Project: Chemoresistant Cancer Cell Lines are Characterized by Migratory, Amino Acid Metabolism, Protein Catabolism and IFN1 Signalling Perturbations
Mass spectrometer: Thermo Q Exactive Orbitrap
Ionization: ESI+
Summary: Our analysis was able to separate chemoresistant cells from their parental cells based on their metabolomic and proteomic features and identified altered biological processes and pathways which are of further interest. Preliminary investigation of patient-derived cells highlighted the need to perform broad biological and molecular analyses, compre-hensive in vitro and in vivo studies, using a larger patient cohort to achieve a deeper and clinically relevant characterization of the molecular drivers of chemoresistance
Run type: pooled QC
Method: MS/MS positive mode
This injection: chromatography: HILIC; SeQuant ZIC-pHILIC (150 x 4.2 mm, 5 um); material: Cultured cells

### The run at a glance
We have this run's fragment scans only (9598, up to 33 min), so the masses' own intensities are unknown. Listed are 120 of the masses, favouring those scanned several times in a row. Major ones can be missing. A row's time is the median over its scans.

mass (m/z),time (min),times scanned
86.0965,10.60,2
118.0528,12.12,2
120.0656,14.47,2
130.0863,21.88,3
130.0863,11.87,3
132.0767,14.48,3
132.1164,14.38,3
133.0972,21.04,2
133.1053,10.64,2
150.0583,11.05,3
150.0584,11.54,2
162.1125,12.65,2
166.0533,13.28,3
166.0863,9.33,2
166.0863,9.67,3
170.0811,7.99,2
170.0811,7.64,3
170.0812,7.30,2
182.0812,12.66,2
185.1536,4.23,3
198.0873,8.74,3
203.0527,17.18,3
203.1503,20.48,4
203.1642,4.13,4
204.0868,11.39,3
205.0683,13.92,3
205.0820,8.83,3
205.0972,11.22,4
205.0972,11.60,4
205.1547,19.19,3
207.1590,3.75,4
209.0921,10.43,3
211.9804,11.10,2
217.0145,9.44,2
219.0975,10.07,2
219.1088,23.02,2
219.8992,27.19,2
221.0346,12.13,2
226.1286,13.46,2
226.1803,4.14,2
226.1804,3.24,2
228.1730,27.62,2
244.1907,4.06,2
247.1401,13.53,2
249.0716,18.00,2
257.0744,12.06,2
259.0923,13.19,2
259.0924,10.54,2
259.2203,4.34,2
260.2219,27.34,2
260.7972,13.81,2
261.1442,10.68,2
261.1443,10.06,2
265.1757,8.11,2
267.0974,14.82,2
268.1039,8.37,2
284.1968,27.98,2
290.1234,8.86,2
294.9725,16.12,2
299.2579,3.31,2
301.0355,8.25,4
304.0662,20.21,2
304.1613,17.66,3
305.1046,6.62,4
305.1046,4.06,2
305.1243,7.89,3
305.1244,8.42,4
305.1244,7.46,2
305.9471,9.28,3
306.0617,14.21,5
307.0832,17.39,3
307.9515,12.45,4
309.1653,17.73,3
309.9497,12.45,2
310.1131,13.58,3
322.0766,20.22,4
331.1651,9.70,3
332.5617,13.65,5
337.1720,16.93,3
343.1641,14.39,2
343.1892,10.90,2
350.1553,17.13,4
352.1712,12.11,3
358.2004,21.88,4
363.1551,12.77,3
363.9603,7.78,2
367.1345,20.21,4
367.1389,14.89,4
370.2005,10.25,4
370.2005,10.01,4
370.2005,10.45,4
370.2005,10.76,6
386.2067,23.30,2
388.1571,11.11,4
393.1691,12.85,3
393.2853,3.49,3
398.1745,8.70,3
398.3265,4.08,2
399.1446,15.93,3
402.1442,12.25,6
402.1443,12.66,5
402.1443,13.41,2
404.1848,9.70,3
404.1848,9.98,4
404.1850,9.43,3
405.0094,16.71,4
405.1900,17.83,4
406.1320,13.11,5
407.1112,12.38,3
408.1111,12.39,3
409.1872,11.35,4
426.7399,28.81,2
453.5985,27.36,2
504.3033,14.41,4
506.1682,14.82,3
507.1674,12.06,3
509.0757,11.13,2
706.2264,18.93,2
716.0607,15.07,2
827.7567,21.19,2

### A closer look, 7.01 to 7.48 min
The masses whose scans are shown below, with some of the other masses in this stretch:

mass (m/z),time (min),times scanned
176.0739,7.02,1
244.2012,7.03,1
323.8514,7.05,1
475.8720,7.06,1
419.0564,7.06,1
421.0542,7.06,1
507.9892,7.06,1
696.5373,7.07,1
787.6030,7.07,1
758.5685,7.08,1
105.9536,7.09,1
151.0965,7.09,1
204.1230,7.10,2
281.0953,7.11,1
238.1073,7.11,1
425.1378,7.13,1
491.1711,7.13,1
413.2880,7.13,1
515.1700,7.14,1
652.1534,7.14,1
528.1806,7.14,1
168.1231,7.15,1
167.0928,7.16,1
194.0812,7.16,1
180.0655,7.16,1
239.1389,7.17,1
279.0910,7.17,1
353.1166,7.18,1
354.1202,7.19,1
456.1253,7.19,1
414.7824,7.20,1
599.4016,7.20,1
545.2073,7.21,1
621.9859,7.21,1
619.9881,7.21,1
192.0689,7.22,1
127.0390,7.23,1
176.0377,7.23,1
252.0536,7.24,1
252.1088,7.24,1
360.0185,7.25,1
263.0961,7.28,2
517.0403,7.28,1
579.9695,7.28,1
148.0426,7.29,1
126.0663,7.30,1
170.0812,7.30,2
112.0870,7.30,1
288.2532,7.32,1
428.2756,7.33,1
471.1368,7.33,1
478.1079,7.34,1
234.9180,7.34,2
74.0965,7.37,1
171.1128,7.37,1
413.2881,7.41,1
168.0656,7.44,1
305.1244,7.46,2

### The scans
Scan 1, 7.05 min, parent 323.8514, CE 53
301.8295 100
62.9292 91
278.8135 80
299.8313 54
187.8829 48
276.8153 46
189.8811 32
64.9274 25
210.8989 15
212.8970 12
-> Reads as inorganic or metal-containing ion. (p = 0.80)

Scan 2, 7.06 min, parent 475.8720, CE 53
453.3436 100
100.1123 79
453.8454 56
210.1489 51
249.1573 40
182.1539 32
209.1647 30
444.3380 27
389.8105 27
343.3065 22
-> Low-mass fragments fit 100.1123 C6H14N+. The spectrum may be mixed.

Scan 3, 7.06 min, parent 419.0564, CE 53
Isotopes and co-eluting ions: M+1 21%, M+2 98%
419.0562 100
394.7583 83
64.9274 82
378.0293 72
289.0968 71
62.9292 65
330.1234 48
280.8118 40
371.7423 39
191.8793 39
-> Reads as inorganic or metal-containing ion. (p = 0.80)

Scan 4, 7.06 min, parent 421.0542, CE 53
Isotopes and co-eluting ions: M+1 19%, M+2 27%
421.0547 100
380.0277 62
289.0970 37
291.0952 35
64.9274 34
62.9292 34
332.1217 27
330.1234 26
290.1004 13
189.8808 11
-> Reads as inorganic or metal-containing ion. (p = 0.80)

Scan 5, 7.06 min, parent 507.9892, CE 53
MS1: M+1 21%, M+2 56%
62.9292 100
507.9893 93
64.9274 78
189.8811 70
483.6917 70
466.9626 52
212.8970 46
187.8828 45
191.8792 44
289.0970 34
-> Reads as inorganic or metal-containing ion. (p = 0.65)

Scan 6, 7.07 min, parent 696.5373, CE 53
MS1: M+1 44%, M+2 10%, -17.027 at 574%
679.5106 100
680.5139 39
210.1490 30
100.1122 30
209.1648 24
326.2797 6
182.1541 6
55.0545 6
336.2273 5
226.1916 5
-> Precursor loses NH3 to 679.5106. Assigned product ions: 679.5106 C36H67N6O6+, 210.1490 C12H20NO2+. [M+NH4]+ of C36H66N6O6; a weak lead is O=C1CCCCC(=O)NCCCCCCNC(=O)CCCCC(=O)NCCCCCCNC(=O)CCCCC(=O)NCCCCCCN1 or something close to it. (p = 0.51).
Candidates for C36H66N6O6 [M+NH4]+, with the chance of each: O=C1CCCCC(=O)NCCCCCCNC(=O)CCCCC(=O)NCCCCCCNC(=O)CCCCC(=O)NCCCCCCN1, p=36% | not listed, p=64%

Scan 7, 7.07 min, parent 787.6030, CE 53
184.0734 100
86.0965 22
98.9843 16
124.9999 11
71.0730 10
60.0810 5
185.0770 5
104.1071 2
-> The ion is C44H85NO8P+. (p = 0.96) Likely class: Glycerophospholipids. The selected precursor is its M+1 isotope peak.

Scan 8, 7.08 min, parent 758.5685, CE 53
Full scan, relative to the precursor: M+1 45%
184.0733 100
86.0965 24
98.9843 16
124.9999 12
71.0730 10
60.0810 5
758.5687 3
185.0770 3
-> Lipid: PC 34:2 (C42H80NO8P, [M+H]+). Sum composition; the individual chains are not resolved.

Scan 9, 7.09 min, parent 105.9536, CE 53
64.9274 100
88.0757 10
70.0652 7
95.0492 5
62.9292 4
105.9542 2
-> Not annotated.

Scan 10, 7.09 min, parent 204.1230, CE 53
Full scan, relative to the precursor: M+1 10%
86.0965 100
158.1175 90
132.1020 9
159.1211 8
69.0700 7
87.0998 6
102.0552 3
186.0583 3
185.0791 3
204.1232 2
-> Assigned ions: 158.1175 C8H16NO2+, 132.1020 C6H14NO2+, 86.0965 C5H12N+, 69.0700 C5H9+. The ion is C9H18NO4+. (p = 1.00) Likely class: Carboxylic acids and derivatives.

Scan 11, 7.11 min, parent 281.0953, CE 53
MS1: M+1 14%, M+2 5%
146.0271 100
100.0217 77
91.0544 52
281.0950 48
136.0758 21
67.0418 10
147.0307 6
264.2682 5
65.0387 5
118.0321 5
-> Assigned ions: 146.0271 C5H8NO2S+, 100.0217 C4H6NS+, 91.0544 C7H7+. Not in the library, but it fragments like Phenylacetylglutamine (NC(=O)CCC(NC(=O)Cc1ccccc1)C(=O)O) offset by +15.9772 = +S -O. 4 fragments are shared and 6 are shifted. So [M+H]+ of C13H16N2O3S. Treat the relationship as a lead only.

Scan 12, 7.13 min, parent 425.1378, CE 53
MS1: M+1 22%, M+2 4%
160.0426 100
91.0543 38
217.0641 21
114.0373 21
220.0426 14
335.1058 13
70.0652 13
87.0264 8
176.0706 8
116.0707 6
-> Ion formula probably C19H25N2O7S+. This spectrum alone may not be enough to confirm it. (p = 0.75).
Candidates for C19H24N2O7S [M+H]+, with the chance of each: Furbucillin, CC(C)CC(OC(=O)c1ccco1)C(=O)NC1C(=O)N2C1SC(C)(C)C2C(=O)O, p=42% | not listed, p=58%

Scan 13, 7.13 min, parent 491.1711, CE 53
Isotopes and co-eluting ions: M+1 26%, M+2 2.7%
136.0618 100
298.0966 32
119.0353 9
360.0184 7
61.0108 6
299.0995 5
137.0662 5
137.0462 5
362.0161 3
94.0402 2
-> Low-mass fragments fit 136.0618 C5H6N5+, 119.0353 C5H3N4+. Formula candidates: C21H27N6O6S+ 0.17.

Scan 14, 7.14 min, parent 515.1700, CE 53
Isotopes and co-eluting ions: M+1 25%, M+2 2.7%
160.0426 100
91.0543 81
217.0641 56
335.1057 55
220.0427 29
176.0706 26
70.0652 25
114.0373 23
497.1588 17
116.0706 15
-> Precursor loses H2O to 497.1588. Low-mass fragments fit 116.0706 C5H10NO2+, 91.0543 C7H7+, 70.0652 C4H8N+. Formula candidates: C22H31N2O10S+ 0.34.

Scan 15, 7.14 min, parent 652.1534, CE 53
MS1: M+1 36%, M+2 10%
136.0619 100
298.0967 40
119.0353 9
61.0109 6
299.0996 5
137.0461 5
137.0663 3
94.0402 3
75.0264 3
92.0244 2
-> Low-mass fragments fit 136.0619 C5H6N5+, 119.0353 C5H3N4+.

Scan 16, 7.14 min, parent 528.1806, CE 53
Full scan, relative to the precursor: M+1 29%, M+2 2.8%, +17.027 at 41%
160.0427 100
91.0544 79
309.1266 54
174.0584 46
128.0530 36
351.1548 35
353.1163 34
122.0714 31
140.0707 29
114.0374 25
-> Low-mass fragments fit 140.0707 C7H10NO2+, 122.0714 C6H8N3+, 91.0544 C7H7+.

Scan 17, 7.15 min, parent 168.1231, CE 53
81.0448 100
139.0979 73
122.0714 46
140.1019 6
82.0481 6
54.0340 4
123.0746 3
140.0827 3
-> Low-mass fragments fit 139.0979 C6H11N4+, 122.0714 C6H8N3+, 81.0448 C4H5N2+. The spectrum may be mixed.

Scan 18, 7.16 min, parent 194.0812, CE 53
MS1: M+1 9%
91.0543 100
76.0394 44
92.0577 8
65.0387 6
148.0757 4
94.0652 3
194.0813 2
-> Peaks explained: 91.0543 C7H7+, 76.0394 C2H6NO2+, 65.0387 C5H5+. [M+H]+ of C10H11NO3; a weak lead is Phenylacetylglycine, O=C(O)CNC(=O)Cc1ccccc1 or something close to it. (p = 0.66). Likely class: Carboxylic acids and derivatives.
Candidates for C10H11NO3 [M+H]+, with the chance of each: Phenylacetylglycine, O=C(O)CNC(=O)Cc1ccccc1, p=46% | not listed, p=54%

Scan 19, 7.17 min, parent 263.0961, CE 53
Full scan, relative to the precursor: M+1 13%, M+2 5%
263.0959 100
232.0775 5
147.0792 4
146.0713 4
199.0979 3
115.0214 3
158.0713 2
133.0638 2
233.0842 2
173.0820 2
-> Peaks explained: 199.0979 C11H11N4+, 158.0713 C9H8N3+, 146.0713 C8H8N3+, 115.0214 C5H7OS+. Level 3: C12H14N4OS | [M+H]+ | Thiochrome or isomer | C(O)CC1=C(C)N2Cc3cnc(C)nc3N=C2S1. Class: Organoheterocyclic compounds > Diazines.

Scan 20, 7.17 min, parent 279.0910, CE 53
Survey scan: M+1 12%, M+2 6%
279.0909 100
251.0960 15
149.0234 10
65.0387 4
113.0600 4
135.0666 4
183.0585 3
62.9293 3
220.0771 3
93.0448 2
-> Precursor loses CO to 251.0960. Low-mass fragments fit 135.0666 C6H7N4+, 113.0600 C6H9O2+, 93.0448 C5H5N2+, 65.0387 C5H5+.

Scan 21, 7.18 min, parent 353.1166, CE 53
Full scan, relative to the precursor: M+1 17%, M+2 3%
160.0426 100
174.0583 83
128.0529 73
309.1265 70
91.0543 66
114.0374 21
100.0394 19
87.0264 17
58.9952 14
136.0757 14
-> Precursor loses CO2 to 309.1265. [M+H]+ of C16H20N2O5S; best candidate, uncertain: Benzylpenicilloic acid, CC1(C)SC(C(NC(=O)Cc2ccccc2)C(=O)O)NC1C(=O)O. (p = 0.69). Likely class: Carboxylic acids and derivatives.
Candidates for C16H20N2O5S [M+H]+, with the chance of each: Benzylpenicilloic acid, CC1(C)SC(C(NC(=O)Cc2ccccc2)C(=O)O)NC1C(=O)O, p=69% | CC1(C)C(C(=O)O)N2C(=O)C(NC(=O)Cc3ccccc3)C2[SH]1O, p=7% | not listed, p=24%

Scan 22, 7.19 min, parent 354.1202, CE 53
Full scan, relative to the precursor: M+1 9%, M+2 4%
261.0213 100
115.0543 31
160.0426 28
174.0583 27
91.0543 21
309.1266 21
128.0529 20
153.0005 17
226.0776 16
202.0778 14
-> [M+H]+ of C16H20N2O5S; best candidate, uncertain: Benzylpenicilloic acid, CC1(C)SC(C(NC(=O)Cc2ccccc2)C(=O)O)NC1C(=O)O. (p = 0.64) Likely class: Carboxylic acids and derivatives. The selected precursor is its M+1 isotope peak.

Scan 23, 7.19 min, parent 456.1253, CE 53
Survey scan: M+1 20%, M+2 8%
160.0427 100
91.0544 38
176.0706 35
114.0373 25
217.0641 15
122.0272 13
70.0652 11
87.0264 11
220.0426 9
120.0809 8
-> Fragment formulas: 160.0427 C6H10NO2S+, 91.0544 C7H7+. Ion C19H26N3O6S2+, likely [M+H]+ of C19H25N3O6S2; structure open. (p = 0.88). Likely class: Carboxylic acids and derivatives.
Candidates for C19H25N3O6S2 [M+H]+, with the chance of each: benzylpenicilloyl-cysteine, CC1(C)SC(C(NC(=O)Cc2ccccc2)C(=O)NC(CS)C(=O)O)NC1C(=O)O, p=35% | not listed, p=65%

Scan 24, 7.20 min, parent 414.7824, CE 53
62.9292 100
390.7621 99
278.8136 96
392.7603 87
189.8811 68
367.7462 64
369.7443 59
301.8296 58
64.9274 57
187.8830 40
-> Reads as inorganic or metal-containing ion. (p = 0.80)

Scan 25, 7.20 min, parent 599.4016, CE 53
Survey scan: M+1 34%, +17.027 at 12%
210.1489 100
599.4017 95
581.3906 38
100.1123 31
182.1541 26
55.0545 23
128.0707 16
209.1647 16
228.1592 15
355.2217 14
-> Precursor loses H2O to 581.3906. Low-mass fragments fit 128.0707 C6H10NO2+, 100.1123 C6H14N+, 55.0545 C4H7+.

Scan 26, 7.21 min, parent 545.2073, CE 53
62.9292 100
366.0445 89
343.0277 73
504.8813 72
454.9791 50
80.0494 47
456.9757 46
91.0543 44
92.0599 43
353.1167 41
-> Low-mass fragments fit 91.0543 C7H7+, 80.0494 C5H6N+. The spectrum may be mixed.

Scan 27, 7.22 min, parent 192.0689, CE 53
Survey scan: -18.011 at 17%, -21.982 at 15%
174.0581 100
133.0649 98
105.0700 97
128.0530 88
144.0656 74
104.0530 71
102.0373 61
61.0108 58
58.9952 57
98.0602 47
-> Precursor loses H2O to 174.0581, CH4S to 144.0656, CH2O2 + H2O to 128.0530. Peaks explained: 174.0581 C7H12NO2S+, 144.0656 C6H10NO3+, 128.0530 C6H10NS+. [M+H]+ of C7H13NO3S, probably N-acetyl-dl-methionine, CSCCC(NC(C)=O)C(=O)O. (p = 0.82). Likely class: Carboxylic acids and derivatives.
Candidates for C7H13NO3S [M+H]+, with the chance of each: N-acetyl-dl-methionine, CSCCC(NC(C)=O)C(=O)O, p=82% | not listed, p=18%

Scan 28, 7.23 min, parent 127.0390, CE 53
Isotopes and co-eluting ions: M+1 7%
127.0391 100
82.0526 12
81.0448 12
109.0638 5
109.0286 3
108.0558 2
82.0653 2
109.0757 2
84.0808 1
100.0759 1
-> Precursor loses H2O to 109.0286. Low-mass fragments fit 109.0286 C6H5O2+, 81.0448 C4H5N2+.

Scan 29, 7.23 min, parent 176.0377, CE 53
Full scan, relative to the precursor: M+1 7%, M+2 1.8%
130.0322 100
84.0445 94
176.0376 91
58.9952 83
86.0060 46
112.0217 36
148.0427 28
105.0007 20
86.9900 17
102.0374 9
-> The ion is C6H10NO3S+. (p = 1.00). Likely class: Carboxylic acids and derivatives.
Candidates, with the chance of each: 2-acetyl-1,3-thiazolidine-4-carboxylic acid, CC(=O)C1NC(C(=O)O)CS1 as [M+H]+, p=35% | 2-(1,2-dihydroxyethyl)-1,3-thiazolidine-4-carboxylic acid, O=C(O)C1CSC(C(O)CO)N1 as [M+H-H2O]+, p=4% | O=CCC1NC(C(=O)O)CS1 as [M+H]+ (in silico), p=3% | not listed, p=58%

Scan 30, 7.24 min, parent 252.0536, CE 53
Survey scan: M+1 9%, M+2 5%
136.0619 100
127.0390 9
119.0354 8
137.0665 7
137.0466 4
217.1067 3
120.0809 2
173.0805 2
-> Low-mass fragments fit 136.0619 C5H6N5+, 127.0390 C6H7O3+, 119.0354 C5H3N4+.

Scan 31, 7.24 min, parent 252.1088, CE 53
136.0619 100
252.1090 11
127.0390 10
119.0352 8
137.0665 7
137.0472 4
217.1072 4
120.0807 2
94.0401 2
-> Assigned ions: 136.0619 C5H6N5+, 127.0390 C6H7O3+, 119.0352 C5H3N4+. [M+H]+ of C10H13N5O3; best candidate, uncertain: Deoxyadenosine, Nc1ncnc2c1ncn2C1CC(O)C(CO)O1. (p = 0.58) The spectrum may be mixed.
Candidates for C10H13N5O3 [M+H]+, with the chance of each: Deoxyadenosine, Nc1ncnc2c1ncn2C1CC(O)C(CO)O1, p=58% | 5'-deoxyadenosine, CC1OC(n2cnc3c(N)ncnc32)C(O)C1O, p=4% | cordycepin, Nc1ncnc2c1ncn2C1OC(CO)CC1O, p=4% | not listed, p=34%

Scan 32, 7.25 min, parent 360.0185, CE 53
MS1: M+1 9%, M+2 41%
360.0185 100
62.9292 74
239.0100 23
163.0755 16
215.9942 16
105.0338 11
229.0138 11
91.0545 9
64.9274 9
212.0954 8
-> Low-mass fragments fit 91.0545 C7H7+.

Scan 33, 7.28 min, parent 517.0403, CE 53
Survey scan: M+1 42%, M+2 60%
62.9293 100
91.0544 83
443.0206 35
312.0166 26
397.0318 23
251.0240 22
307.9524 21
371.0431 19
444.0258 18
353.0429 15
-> Low-mass fragments fit 91.0544 C7H7+.

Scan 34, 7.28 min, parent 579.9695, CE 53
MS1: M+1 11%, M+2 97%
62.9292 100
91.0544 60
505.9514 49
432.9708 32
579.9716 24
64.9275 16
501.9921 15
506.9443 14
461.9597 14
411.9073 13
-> Reads as inorganic or metal-containing ion. (p = 0.65)

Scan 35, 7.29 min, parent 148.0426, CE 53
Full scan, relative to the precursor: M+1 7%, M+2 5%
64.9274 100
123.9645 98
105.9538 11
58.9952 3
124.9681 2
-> The ion is C5H10NO2S+. Possibly formed in the source. Some main peaks are unassigned, so the spectrum may be mixed.

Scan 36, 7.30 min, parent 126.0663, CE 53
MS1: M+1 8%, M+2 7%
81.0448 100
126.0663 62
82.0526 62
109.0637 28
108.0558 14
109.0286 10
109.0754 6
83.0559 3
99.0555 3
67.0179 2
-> Precursor loses H2O to 108.0558, CH3NO to 81.0448. Assigned product ions: 108.0558 C5H6N3+, 81.0448 C4H5N2+. [M+H]+ of C5H7N3O; best candidate, uncertain: (NE)-N-[2-(1H-imidazol-5-yl)ethylidene]hydroxylamine, ON=CCc1cnc[nH]1. (p = 0.55).
Candidates for C5H7N3O [M+H]+, with the chance of each: (NE)-N-[2-(1H-imidazol-5-yl)ethylidene]hydroxylamine, ON=CCc1cnc[nH]1, p=55% | not listed, p=45%

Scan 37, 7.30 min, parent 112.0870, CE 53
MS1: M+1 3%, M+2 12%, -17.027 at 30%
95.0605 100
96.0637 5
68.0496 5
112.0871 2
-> Precursor loses NH3 to 95.0605. Fragment formulas: 95.0605 C5H7N2+, 68.0496 C4H6N+. [M+H]+ of C5H9N3; best candidate, uncertain: Histamine, NCCc1c[nH]cn1. (p = 0.53).
Candidates for C5H9N3 [M+H]+, with the chance of each: Histamine, NCCc1c[nH]cn1, p=53% | not listed, p=47%

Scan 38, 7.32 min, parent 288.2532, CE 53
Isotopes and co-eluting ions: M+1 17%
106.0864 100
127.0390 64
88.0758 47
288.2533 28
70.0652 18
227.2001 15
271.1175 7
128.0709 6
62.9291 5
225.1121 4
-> Fragments: 106.0864 C4H12NO2+, 88.0758 C4H10NO+, 70.0652 C4H8N+. [M+H]+ of C16H33NO3; probably Lauryl diethanolamide, CCCCCCCCCCCC(=O)N(CCO)CCO or a near isomer. (p = 0.82) Likely class: Fatty Acyls.

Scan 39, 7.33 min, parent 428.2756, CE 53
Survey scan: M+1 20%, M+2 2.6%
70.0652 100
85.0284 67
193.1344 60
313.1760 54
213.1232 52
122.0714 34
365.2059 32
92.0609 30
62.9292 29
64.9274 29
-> Low-mass fragments fit 122.0714 C6H8N3+, 85.0284 C4H5O2+, 70.0652 C4H8N+.

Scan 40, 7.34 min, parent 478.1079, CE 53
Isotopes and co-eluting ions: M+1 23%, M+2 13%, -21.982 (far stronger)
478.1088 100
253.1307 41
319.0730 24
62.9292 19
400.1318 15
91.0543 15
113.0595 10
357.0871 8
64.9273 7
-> Low-mass fragments fit 113.0595 C6H9O2+, 91.0543 C7H7+.

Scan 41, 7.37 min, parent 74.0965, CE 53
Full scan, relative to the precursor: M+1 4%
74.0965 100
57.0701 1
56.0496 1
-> Precursor loses NH3 to 57.0701. The ion is C4H12N+. (p = 1.00) Likely class: Organonitrogen compounds.

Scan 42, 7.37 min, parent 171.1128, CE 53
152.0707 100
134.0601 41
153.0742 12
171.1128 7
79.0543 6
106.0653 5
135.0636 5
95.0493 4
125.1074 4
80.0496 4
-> Peaks explained: 106.0653 C7H8N+, 95.0493 C6H7O+, 79.0543 C6H7+. Ion C8H15N2O2+, likely [M+H]+ of C8H14N2O2; structure open. Some main peaks are unassigned, so the spectrum may be mixed. The spectrum may be mixed.

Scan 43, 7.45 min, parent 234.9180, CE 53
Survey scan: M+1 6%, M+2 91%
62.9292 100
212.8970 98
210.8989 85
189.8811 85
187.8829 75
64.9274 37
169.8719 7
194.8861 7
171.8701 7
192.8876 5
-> Reads as inorganic or metal-containing ion. (p = 0.80)

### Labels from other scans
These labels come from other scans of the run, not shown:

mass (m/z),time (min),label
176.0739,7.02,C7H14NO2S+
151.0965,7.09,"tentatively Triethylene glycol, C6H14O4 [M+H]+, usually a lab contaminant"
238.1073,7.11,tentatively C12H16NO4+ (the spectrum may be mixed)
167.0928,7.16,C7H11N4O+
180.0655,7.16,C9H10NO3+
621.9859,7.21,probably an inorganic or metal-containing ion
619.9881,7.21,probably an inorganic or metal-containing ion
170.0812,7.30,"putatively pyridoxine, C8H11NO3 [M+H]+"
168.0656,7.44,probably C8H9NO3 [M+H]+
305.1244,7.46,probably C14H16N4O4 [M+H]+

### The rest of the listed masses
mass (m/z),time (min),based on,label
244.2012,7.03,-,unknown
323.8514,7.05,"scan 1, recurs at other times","probably an inorganic or metal-containing ion (perhaps background, or a peak's tail)"
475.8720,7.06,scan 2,unknown
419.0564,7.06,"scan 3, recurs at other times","probably an inorganic or metal-containing ion (perhaps background, or a peak's tail)"
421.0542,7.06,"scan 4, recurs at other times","probably an inorganic or metal-containing ion (perhaps background, or a peak's tail)"
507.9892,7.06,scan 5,probably an inorganic or metal-containing ion
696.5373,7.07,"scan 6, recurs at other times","tentatively O=C1CCCCC(=O)NCCCCCCNC(=O)CCCCC(=O)NCCCCCCNC(=O)CCCCC(=O)NCCCCCCN1 or an isomer, C36H66N6O6 [M+NH4]+, usually a lab contaminant (perhaps background, or a peak's tail)"
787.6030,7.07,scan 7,perhaps an isotope peak of C44H85NO8P+
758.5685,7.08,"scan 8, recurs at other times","PC 34:2, C42H80NO8P [M+H]+ (perhaps background, or a peak's tail)"
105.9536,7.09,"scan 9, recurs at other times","unknown (perhaps background, or a peak's tail)"
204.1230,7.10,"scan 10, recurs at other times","C9H18NO4+ (perhaps background, or a peak's tail)"
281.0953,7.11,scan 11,probably C13H16N2O3S [M+H]+
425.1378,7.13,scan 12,tentatively C19H25N2O7S+
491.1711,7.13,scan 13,unknown
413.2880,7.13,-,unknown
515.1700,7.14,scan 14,unknown
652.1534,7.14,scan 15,unknown
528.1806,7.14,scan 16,unknown
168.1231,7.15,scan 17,unknown
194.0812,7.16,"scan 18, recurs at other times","tentatively Phenylacetylglycine or an isomer, C10H11NO3 [M+H]+ (perhaps background, or a peak's tail)"
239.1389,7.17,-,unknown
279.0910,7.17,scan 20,unknown
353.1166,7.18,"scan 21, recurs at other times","tentatively Benzylpenicilloic acid, C16H20N2O5S [M+H]+ (perhaps background, or a peak's tail)"
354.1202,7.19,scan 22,perhaps an isotope peak of C16H21N2O5S+
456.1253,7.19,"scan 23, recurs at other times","probably C19H25N3O6S2 [M+H]+ (perhaps background, or a peak's tail)"
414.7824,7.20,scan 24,probably an inorganic or metal-containing ion
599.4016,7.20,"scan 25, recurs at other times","unknown (perhaps background, or a peak's tail)"
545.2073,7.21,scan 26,unknown
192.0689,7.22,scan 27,"likely N-acetyl-dl-methionine, C7H13NO3S [M+H]+"
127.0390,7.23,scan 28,unknown
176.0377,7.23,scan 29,C6H10NO3S+
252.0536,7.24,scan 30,unknown
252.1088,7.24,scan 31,"tentatively Deoxyadenosine, C10H13N5O3 [M+H]+ (the spectrum may be mixed)"
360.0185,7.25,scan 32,unknown
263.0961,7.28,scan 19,"tentatively Thiochrome or an isomer, C12H14N4OS [M+H]+"
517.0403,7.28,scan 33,unknown
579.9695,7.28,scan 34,probably an inorganic or metal-containing ion
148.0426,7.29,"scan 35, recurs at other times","probably C5H10NO2S+ (the spectrum may be mixed) (perhaps background, or a peak's tail)"
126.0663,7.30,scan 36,"tentatively (NE)-N-[2-(1H-imidazol-5-yl)ethylidene]hydroxylamine, C5H7N3O [M+H]+"
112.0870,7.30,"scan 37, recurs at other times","tentatively Histamine, C5H9N3 [M+H]+ (perhaps background, or a peak's tail)"
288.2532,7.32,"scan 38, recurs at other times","likely Lauryl diethanolamide or an isomer, C16H33NO3 [M+H]+, usually a lab contaminant (perhaps background, or a peak's tail)"
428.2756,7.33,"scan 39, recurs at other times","unknown (perhaps background, or a peak's tail)"
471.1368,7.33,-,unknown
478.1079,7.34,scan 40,unknown
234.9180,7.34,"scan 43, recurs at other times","probably an inorganic or metal-containing ion (perhaps background, or a peak's tail)"
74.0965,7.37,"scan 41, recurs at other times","C4H12N+ (perhaps background, or a peak's tail)"
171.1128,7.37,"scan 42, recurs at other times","probably C8H14N2O2 [M+H]+ (the spectrum may be mixed) (perhaps background, or a peak's tail)"
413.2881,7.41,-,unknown